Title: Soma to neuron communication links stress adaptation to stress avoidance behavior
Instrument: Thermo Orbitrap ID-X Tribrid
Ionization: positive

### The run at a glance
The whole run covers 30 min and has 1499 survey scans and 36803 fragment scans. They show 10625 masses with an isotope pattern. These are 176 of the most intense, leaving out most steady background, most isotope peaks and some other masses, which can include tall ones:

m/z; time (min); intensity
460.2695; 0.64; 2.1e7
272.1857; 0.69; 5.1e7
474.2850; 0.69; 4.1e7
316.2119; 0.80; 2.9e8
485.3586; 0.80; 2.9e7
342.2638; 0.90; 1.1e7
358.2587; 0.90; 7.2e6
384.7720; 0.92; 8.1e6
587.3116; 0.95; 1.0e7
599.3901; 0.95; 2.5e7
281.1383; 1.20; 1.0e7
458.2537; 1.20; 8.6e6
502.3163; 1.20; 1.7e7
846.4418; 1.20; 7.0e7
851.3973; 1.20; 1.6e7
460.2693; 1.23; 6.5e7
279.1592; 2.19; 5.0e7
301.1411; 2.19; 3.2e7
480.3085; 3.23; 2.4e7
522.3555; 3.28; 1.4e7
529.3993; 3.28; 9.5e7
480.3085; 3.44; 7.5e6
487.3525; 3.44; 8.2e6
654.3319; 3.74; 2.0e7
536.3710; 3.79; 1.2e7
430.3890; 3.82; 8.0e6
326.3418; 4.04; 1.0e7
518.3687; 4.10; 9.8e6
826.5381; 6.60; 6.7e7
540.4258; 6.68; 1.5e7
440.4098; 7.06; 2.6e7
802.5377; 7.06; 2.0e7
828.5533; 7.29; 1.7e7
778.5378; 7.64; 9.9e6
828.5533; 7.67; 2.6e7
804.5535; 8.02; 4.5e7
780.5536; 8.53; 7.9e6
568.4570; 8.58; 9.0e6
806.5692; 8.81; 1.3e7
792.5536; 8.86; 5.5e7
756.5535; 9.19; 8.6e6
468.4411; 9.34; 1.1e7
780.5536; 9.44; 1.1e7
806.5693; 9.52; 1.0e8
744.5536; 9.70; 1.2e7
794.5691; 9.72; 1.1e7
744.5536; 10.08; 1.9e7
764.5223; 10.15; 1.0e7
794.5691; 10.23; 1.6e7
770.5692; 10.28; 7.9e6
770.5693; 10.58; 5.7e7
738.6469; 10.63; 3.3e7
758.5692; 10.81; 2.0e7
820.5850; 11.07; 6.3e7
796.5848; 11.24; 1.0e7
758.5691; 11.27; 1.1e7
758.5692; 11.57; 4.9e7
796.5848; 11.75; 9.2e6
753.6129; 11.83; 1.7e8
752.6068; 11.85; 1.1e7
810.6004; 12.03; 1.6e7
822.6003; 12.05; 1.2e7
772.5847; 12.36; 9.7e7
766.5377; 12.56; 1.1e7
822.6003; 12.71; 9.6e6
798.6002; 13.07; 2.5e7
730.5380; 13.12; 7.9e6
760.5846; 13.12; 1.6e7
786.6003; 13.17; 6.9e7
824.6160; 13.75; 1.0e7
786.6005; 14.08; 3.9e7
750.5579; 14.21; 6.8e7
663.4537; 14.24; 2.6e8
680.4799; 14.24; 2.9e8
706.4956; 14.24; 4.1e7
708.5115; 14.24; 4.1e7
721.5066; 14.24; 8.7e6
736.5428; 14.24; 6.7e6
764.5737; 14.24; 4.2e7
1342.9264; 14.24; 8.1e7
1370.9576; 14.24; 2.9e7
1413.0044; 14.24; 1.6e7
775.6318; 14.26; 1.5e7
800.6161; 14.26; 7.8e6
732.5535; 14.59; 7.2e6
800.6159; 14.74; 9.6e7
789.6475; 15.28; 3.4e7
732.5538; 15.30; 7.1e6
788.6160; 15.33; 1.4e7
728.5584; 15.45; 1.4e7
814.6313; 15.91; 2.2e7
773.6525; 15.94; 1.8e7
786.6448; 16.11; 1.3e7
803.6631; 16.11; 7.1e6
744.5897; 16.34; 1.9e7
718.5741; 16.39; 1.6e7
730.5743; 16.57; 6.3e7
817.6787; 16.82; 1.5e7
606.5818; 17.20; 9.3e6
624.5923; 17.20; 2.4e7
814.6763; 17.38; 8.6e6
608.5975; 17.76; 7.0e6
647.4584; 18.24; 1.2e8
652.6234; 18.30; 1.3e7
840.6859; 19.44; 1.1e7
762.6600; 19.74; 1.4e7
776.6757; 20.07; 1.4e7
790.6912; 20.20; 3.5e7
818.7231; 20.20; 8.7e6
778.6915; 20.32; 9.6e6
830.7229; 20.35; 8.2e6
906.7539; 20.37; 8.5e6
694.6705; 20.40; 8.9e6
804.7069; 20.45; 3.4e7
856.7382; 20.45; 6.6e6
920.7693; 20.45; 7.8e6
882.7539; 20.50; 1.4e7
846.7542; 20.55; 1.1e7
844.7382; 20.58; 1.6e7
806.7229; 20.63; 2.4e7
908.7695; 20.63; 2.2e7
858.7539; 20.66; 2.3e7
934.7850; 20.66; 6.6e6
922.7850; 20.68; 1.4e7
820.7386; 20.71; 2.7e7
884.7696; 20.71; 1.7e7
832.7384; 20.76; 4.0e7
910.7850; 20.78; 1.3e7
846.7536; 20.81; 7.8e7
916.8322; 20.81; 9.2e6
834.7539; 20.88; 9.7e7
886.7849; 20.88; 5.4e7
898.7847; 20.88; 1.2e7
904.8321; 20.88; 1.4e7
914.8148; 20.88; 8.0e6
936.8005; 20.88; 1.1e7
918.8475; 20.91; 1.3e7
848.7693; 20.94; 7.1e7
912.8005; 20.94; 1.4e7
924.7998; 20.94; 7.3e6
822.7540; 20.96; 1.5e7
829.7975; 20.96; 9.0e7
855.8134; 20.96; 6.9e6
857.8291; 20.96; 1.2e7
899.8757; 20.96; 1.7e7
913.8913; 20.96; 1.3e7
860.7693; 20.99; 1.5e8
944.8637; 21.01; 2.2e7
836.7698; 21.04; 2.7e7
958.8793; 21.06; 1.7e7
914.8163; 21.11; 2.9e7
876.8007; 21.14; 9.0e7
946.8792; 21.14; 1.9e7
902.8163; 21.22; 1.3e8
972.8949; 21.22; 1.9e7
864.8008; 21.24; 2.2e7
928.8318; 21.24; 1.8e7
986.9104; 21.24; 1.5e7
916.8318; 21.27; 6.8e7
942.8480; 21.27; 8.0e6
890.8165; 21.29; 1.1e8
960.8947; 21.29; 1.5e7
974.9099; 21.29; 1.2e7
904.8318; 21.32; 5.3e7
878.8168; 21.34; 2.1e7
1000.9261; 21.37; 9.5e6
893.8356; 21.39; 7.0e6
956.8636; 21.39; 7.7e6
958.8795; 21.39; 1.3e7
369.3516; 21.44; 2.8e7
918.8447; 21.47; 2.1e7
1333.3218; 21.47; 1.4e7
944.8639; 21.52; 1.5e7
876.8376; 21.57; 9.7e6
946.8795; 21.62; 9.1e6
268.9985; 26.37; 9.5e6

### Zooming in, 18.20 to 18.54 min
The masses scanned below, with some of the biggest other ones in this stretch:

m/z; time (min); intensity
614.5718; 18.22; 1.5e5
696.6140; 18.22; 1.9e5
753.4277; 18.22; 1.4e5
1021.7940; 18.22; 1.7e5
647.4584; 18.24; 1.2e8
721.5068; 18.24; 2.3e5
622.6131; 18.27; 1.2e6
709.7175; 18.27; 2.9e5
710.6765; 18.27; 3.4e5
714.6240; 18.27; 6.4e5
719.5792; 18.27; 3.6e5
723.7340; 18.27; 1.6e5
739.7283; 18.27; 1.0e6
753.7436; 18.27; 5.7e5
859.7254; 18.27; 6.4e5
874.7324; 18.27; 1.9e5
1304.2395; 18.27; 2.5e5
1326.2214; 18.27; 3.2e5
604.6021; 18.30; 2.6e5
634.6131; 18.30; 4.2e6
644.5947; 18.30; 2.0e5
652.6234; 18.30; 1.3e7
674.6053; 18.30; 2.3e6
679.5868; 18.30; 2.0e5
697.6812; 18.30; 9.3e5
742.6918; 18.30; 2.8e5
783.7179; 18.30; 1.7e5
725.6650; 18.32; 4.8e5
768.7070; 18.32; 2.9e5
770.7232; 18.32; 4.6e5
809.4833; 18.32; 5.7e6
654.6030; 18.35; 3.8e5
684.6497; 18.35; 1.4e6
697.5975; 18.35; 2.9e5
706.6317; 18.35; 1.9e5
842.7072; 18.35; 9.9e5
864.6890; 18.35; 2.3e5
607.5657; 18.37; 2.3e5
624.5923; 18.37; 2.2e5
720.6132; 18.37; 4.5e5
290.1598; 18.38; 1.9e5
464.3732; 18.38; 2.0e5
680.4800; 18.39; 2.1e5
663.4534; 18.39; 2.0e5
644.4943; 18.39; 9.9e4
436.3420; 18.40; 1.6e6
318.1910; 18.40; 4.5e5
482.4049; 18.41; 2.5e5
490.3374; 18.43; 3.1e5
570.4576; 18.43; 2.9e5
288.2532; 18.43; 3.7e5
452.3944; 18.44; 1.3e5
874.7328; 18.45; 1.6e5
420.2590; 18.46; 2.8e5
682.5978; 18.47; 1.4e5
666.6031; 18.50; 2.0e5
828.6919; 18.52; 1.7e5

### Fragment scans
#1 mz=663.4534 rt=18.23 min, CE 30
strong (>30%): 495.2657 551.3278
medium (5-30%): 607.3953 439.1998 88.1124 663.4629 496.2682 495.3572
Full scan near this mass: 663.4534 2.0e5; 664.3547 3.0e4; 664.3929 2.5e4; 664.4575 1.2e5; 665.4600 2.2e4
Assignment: [M+H]+ of C42H63O4P, probably Tris(2,4-di-tert-butylphenyl)phosphate, CC(C)(C)c1ccc(OP(=O)(Oc2ccc(C(C)(C)C)cc2C(C)(C)C)Oc2ccc(C(C)(C)C)cc2C(C)(C)C)c(C(C)(C)C)c1. Estimated probability 0.80. Likely class: Organic phosphoric acids and derivatives.
Candidates for C42H63O4P [M+H]+, with the chance of each: Tris(2,4-di-tert-butylphenyl)phosphate, CC(C)(C)c1ccc(OP(=O)(Oc2ccc(C(C)(C)C)cc2C(C)(C)C)Oc2ccc(C(C)(C)C)cc2C(C)(C)C)c(C(C)(C)C)c1, p=0.80 | tris(3,5-ditert-butylphenyl) phosphate, CC(C)(C)c1cc(OP(=O)(Oc2cc(C(C)(C)C)cc(C(C)(C)C)c2)Oc2cc(C(C)(C)C)cc(C(C)(C)C)c2)cc(C(C)(C)C)c1, p=0.04 | other, p=0.16
Peaks: 495.2657: C30H40O4P+ loss of C12H24 | 551.3278: C34H48O4P+ loss of C8H16

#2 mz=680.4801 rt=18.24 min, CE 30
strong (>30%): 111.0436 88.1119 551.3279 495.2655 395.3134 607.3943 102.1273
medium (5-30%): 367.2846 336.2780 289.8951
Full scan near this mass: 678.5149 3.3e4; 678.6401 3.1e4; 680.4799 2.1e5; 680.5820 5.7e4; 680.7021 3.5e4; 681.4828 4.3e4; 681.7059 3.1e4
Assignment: Composition C42H67NO4P+; not identified further. Another ion of the same compound would help confirm this.

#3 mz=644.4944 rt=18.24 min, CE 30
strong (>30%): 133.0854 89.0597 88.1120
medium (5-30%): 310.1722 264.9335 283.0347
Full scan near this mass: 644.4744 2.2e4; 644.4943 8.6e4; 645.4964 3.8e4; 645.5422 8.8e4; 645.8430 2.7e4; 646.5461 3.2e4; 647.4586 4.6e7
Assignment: Tentative composition C32H70NO11+. Estimated probability 0.67.
Peaks: 89.0597: C4H9O2+ | 133.0854: C6H13O3+

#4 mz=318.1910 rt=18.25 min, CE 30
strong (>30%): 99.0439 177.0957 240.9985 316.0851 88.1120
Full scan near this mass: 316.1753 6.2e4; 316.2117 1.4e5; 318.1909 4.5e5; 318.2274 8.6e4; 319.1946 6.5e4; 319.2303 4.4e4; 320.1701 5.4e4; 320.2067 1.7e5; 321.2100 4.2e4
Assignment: Tentative composition C15H28NO6+. This scan alone may not settle the call. Some main peaks are unassigned, so the spectrum may be mixed.

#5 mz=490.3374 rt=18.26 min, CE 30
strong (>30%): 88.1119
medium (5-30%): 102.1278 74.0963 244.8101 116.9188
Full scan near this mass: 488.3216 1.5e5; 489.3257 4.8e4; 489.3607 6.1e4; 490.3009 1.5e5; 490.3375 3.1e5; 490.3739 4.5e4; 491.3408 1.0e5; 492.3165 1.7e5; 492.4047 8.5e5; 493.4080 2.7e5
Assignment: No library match. Candidate ion formulas, none certain: C25H48NO8+ 0.78. Low-mass fragments fit 102.1278 C6H16N+, 88.1119 C5H14N+, 74.0963 C4H12N+.

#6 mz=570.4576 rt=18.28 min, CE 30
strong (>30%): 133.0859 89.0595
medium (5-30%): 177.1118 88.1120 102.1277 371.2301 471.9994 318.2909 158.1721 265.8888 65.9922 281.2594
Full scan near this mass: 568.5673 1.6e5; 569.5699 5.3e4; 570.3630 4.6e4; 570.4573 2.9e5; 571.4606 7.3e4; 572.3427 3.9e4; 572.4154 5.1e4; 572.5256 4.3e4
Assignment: Likely formula C29H60O9 ([M+NH4]+, ion C29H64NO9+). Estimated probability 0.92. Likely class: Organooxygen compounds.
Candidates for C29H60O9 [M+NH4]+, with the chance of each: CCCCCCCCCCCC(C)OCCOCCOCCOCCOCCOCCOCCOCCO, p=0.26 | CCCCCCCCCCCCCOCCOCCOCCOCCOCCOCCOCCOCCO, p=0.14 | CCCCCCCCCCC(CC)OCCOCCOCCOCCOCCOCCOCCOCCO (in silico), p=0.04 | CCCCCCC(CCCCCC)OCCOCCOCCOCCOCCOCCOCCOCCO (in silico), p=0.03 | other, p=0.53
Peaks: 89.0595: C4H9O2+ | 133.0859: C6H13O3+ | 177.1118: C8H17O4+

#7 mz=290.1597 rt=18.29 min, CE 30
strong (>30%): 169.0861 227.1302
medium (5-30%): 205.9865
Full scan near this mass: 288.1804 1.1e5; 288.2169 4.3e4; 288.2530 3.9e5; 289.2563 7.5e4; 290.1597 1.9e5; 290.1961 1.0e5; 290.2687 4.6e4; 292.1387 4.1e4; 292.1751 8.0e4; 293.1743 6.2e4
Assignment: Composition C13H24NO6+; not identified further. Estimated probability 0.92.
Peaks: 169.0861: C9H13O3+ loss of C4H11NO3

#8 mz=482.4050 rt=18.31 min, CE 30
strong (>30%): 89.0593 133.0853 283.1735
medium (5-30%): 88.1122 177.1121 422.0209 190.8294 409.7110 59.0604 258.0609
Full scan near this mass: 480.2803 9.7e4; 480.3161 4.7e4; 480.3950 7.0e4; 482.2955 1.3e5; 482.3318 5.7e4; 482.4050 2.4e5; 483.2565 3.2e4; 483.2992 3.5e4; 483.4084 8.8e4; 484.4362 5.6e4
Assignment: Likely formula C25H52O7 ([M+NH4]+, ion C25H56NO7+). Estimated probability 0.92. Likely class: Organooxygen compounds.
Candidates for C25H52O7 [M+NH4]+, with the chance of each: CCCCCCCCCCCCCOCCOCCOCCOCCOCCOCCO, p=0.28 | CCCCCCCCCCCC(C)OCCOCCOCCOCCOCCOCCO (in silico), p=0.06 | other, p=0.66

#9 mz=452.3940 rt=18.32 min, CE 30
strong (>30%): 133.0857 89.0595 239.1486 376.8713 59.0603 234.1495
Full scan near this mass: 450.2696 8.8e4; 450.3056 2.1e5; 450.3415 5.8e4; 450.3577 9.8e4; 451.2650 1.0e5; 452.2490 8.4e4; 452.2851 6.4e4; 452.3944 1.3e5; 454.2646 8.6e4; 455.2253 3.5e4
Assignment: Likely formula C24H50O6 ([M+NH4]+, ion C24H54NO6+). Estimated probability 0.93. Likely class: Organooxygen compounds.
Peaks: 239.1486: C10H23O6+

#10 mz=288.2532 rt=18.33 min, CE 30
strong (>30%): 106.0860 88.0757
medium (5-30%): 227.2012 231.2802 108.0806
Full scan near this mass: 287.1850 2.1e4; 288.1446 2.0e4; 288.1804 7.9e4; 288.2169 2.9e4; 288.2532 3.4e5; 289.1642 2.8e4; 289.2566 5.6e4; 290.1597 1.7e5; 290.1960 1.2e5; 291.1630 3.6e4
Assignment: Lauryl diethanolamide, CCCCCCCCCCCC(=O)N(CCO)CCO or a close isomer (C16H33NO3, [M+H]+). Estimated probability 0.99. Likely class: Fatty Acyls.
Candidates for C16H33NO3 [M+H]+, with the chance of each: Lauryl diethanolamide, CCCCCCCCCCCC(=O)N(CCO)CCO, p=0.16 | other, p=0.84
Peaks: 88.0757: C4H10NO+ | 106.0860: C4H12NO2+ loss of C12H22O | 108.0806: C7H10N+ | 227.2012: C14H27O2+ loss of C2H7NO

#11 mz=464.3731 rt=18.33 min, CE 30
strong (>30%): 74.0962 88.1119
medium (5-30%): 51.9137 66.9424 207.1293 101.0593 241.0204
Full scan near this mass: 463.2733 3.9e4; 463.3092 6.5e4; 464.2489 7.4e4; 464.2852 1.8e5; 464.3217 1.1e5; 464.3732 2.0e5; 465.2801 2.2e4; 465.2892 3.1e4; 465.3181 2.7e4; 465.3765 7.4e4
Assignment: Composition C28H50NO4+; not identified further. This scan alone may not settle the call. Estimated probability 0.96. The spectrum may be mixed.
Peaks: 74.0962: C4H12N+ | 88.1119: C5H14N+ | 101.0593: C5H9O2+

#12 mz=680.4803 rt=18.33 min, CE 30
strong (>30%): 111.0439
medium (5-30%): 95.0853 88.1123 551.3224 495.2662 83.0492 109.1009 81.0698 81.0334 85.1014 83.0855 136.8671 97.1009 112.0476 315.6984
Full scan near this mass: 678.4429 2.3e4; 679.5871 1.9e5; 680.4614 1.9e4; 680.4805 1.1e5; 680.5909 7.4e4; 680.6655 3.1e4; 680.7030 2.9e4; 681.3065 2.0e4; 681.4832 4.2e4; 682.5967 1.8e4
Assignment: Tentative composition C42H67NO4P+. This scan alone may not settle the call. The spectrum may be mixed.

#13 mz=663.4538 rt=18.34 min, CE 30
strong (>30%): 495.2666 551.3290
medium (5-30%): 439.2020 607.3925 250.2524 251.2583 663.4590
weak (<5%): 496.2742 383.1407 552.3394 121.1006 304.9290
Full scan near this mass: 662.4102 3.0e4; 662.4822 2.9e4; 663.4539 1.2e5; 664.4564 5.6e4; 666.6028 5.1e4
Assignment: Tris(2,4-di-tert-butylphenyl)phosphate, C42H63O4P, [M+H]+, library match (level 2). SMILES CC(C)(C)c1ccc(OP(=O)(Oc2ccc(C(C)(C)C)cc2C(C)(C)C)Oc2ccc(C(C)(C)C)cc2C(C)(C)C)c(C(C)(C)C)c1. (Organic acids and derivatives / Organic phosphoric acids and derivatives).
Peaks: 383.1407: C22H24O4P+ | 439.2020: C26H32O4P+ | 495.2666: C30H40O4P+ loss of C12H24 | 551.3290: C34H48O4P+ loss of C8H16 | 663.4590: precursor

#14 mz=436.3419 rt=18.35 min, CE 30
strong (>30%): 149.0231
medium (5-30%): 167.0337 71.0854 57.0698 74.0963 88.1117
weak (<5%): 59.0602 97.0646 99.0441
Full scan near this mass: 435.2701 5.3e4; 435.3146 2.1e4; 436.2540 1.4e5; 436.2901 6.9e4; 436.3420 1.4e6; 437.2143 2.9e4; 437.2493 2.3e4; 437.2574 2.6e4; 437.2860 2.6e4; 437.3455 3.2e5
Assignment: Likely formula C26H42O4 ([M+NH4]+, ion C26H46NO4+). Estimated probability 0.91. Likely class: Benzene and substituted derivatives.
Candidates for C26H42O4 [M+NH4]+, with the chance of each: Dinonyl phthalate, CCCCCCCCCOC(=O)c1ccccc1C(=O)OCCCCCCCCC, p=0.11 | Octyl decyl phthalate, CCCCCCCCCCOC(=O)c1ccccc1C(=O)OCCCCCCCC, p=0.05 | 1-O-heptyl 2-O-undecyl benzene-1,2-dicarboxylate, CCCCCCCCCCCOC(=O)c1ccccc1C(=O)OCCCCCCC, p=0.04 | bis(2-ethylheptyl) benzene-1,2-dicarboxylate, CCCCCC(CC)COC(=O)c1ccccc1C(=O)OCC(CC)CCCCC, p=0.03 | other, p=0.77
Peaks: 57.0698: C4H9+ | 71.0854: C5H11+ | 149.0231: C8H5O3+ | 167.0337: C8H7O4+

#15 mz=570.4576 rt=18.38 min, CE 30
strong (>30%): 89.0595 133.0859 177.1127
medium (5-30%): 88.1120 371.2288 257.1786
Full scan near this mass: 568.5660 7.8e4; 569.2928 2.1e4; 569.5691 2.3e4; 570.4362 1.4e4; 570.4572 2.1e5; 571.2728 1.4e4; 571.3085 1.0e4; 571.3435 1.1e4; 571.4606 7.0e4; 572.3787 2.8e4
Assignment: Composition C29H64NO9+; not identified further. Estimated probability 0.97. Likely class: Organooxygen compounds.
Peaks: 89.0595: C4H9O2+ | 133.0859: C6H13O3+ | 177.1127: C8H17O4+

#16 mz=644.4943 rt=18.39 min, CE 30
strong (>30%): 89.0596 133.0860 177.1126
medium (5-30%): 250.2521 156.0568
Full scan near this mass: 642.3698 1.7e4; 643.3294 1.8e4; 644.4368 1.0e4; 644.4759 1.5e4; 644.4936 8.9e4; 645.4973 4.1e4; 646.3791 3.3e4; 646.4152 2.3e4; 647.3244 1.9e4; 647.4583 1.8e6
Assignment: Composition C32H70NO11+; not identified further. Estimated probability 0.91. Likely class: Organooxygen compounds.
Peaks: 89.0596: C4H9O2+ | 133.0860: C6H13O3+ | 156.0568: C11H8O+• | 177.1126: C8H17O4+ | 250.2521: C17H32N+

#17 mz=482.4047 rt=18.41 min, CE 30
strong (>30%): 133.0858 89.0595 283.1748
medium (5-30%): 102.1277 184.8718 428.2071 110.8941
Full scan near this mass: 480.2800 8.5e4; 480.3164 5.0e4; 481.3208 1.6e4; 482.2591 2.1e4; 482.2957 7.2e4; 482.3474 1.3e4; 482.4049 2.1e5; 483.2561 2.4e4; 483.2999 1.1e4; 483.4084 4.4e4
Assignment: Likely formula C25H52O7 ([M+NH4]+, ion C25H56NO7+). Estimated probability 0.90. Likely class: Organooxygen compounds.
Candidates for C25H52O7 [M+NH4]+, with the chance of each: CCCCCCCCCCCCCOCCOCCOCCOCCOCCOCCO, p=0.28 | CCCCCCCCCCCC(C)OCCOCCOCCOCCOCCOCCO (in silico), p=0.06 | other, p=0.66
Peaks: 283.1748: C12H27O7+ loss of C13H29N

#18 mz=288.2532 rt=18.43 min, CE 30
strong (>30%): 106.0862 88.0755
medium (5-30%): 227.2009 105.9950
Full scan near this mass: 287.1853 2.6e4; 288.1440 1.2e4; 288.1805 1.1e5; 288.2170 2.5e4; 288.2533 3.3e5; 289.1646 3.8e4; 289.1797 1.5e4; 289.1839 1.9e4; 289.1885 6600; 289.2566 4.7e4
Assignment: Lauryl diethanolamide, CCCCCCCCCCCC(=O)N(CCO)CCO or a close isomer (C16H33NO3, [M+H]+). Estimated probability 0.99. Likely class: Fatty Acyls.
Candidates for C16H33NO3 [M+H]+, with the chance of each: Lauryl diethanolamide, CCCCCCCCCCCC(=O)N(CCO)CCO, p=0.16 | other, p=0.84
Peaks: 88.0755: C4H10NO+ | 106.0862: C4H12NO2+ loss of C12H22O | 227.2009: C14H27O2+ loss of C2H7NO

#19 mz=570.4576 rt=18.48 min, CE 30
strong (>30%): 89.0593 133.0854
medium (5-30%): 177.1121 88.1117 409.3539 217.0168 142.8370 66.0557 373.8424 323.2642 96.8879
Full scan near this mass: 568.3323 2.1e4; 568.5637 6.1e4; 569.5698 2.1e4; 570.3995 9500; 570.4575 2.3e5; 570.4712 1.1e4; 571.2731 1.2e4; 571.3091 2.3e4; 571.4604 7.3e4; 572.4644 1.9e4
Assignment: Likely formula C29H60O9 ([M+NH4]+, ion C29H64NO9+). Estimated probability 0.90. Likely class: Organooxygen compounds.
Candidates for C29H60O9 [M+NH4]+, with the chance of each: CCCCCCCCCCCC(C)OCCOCCOCCOCCOCCOCCOCCOCCO, p=0.26 | CCCCCCCCCCCCCOCCOCCOCCOCCOCCOCCOCCOCCO, p=0.14 | CCCCCCCCCCC(CC)OCCOCCOCCOCCOCCOCCOCCOCCO (in silico), p=0.04 | CCCCCCC(CCCCCC)OCCOCCOCCOCCOCCOCCOCCOCCO (in silico), p=0.03 | other, p=0.53
Peaks: 89.0593: C4H9O2+ | 133.0854: C6H13O3+ | 177.1121: C8H17O4+

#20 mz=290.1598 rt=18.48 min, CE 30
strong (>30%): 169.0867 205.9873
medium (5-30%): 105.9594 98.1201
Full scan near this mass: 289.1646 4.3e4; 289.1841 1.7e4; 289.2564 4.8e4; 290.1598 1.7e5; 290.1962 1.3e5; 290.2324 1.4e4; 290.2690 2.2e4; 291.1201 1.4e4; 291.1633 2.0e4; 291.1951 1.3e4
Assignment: Composition C13H24NO6+; not identified further. This scan alone may not settle the call. The spectrum may be mixed.

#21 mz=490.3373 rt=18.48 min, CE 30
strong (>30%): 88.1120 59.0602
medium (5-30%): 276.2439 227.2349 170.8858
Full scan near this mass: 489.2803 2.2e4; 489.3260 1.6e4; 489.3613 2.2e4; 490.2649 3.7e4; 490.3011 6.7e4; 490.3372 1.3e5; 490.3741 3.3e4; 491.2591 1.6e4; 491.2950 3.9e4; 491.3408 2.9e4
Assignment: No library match. No confident formula. Low-mass fragments fit 88.1120 C5H14N+, 59.0602 C2H7N2+. The spectrum may be mixed.

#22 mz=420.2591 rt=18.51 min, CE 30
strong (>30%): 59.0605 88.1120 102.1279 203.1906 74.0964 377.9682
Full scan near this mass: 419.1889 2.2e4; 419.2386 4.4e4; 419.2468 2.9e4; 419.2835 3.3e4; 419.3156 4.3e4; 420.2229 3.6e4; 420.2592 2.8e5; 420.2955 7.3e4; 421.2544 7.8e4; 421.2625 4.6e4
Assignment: Tentative composition C20H38NO8+. This scan alone may not settle the call. Estimated probability 0.87.
Peaks: 74.0964: C4H12N+ | 88.1120: C5H14N+ | 102.1279: C6H16N+

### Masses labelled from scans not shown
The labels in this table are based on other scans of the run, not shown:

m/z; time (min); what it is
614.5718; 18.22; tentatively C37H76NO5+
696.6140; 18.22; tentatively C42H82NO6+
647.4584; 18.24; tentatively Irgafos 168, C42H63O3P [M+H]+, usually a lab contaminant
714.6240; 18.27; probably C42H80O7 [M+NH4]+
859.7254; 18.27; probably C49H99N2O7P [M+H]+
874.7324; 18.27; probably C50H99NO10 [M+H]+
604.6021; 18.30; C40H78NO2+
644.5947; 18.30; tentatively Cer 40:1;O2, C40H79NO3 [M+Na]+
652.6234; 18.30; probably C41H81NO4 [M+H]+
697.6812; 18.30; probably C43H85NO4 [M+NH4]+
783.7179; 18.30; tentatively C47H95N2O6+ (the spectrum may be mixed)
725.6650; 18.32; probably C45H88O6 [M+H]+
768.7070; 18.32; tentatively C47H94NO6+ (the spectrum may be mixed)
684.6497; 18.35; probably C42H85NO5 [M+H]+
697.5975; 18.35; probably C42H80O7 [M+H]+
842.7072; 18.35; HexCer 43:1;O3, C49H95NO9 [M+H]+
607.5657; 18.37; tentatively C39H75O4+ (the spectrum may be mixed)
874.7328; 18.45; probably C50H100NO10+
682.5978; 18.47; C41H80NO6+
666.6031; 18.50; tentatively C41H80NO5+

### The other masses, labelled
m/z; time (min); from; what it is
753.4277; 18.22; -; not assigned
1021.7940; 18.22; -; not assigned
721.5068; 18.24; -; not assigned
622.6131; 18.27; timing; probably [M+H]+ of the molecule that gives 644.5947 (tentatively Cer 40:1;O2)
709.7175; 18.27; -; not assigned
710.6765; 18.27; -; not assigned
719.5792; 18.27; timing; probably [M+Na]+ of the molecule that gives 714.6240 (C42H80O7)
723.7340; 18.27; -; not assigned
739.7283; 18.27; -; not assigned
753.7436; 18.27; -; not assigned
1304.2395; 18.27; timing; probably [2M+H]+ of the molecule that gives 652.6234 (C41H81NO4)
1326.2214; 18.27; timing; probably [2M+Na]+ of the molecule that gives 652.6234 (C41H81NO4)
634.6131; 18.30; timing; probably [M+H-H2O]+ of the molecule that gives 652.6234 (C41H81NO4)
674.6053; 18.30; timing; probably [M+Na]+ of the molecule that gives 652.6234 (C41H81NO4)
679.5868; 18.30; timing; probably [M+H-H2O]+ of the molecule that gives 714.6240 (C42H80O7)
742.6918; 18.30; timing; probably [M+NH4]+ of the molecule that gives 725.6650 (C45H88O6)
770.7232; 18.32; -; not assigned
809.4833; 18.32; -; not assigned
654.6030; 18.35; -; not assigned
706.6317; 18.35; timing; probably [M+Na]+ of the molecule that gives 684.6497 (C42H85NO5)
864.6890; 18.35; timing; probably [M+Na]+ of the molecule that gives 842.7072 (HexCer 43:1;O3)
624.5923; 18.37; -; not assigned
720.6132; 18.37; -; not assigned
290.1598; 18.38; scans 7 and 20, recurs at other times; C13H24NO6+ (perhaps background, or a peak's tail)
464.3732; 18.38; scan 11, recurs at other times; probably C28H50NO4+ (the spectrum may be mixed) (perhaps background, or a peak's tail)
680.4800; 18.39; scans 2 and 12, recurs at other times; probably C42H67NO4P+ (perhaps background, or a peak's tail)
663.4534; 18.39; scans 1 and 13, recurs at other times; likely Tris(2,4-di-tert-butylphenyl)phosphate, C42H63O4P [M+H]+, usually a lab contaminant (perhaps background, or a peak's tail)
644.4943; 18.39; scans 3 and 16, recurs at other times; tentatively C32H70NO11+ (perhaps background, or a peak's tail)
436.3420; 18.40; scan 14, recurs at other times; probably C26H42O4 [M+NH4]+ (perhaps background, or a peak's tail)
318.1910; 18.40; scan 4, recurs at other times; tentatively C15H28NO6+ (the spectrum may be mixed) (perhaps background, or a peak's tail)
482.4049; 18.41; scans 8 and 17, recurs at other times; probably C25H52O7 [M+NH4]+ (perhaps background, or a peak's tail)
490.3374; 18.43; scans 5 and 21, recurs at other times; not assigned (perhaps background, or a peak's tail)
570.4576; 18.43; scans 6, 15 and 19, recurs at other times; probably C29H60O9 [M+NH4]+ (perhaps background, or a peak's tail)
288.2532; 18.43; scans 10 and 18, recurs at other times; Lauryl diethanolamide or an isomer, C16H33NO3 [M+H]+, usually a lab contaminant (perhaps background, or a peak's tail)
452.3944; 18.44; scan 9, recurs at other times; probably C24H50O6 [M+NH4]+ (perhaps background, or a peak's tail)
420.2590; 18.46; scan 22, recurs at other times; tentatively C20H38NO8+ (perhaps background, or a peak's tail)
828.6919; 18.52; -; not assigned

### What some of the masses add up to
- At 18.27 min, 3 masses probably come from one molecule, C42H80O7: 714.6240 [M+NH4]+, 719.5792 [M+Na]+ and 679.5868 [M+H-H2O]+.
- At 18.30 min, 2 masses probably come from one molecule, tentatively Cer 40:1;O2 (C40H79NO3): 644.5947 [M+Na]+ and 622.6131 [M+H]+.
- At 18.30 min, 5 masses probably come from one molecule, C41H81NO4: 652.6234 [M+H]+, 674.6053 [M+Na]+, 634.6131 [M+H-H2O]+, 1304.2395 [2M+H]+ and 1326.2214 [2M+Na]+.
- At 18.32 min, 2 masses probably come from one molecule, C45H88O6: 725.6650 [M+H]+ and 742.6918 [M+NH4]+.
- At 18.35 min, 2 masses probably come from one molecule, HexCer 43:1;O3 (C49H95NO9): 842.7072 [M+H]+ and 864.6890 [M+Na]+.
- At 18.35 min, 2 masses probably come from one molecule, C42H85NO5: 684.6497 [M+H]+ and 706.6317 [M+Na]+.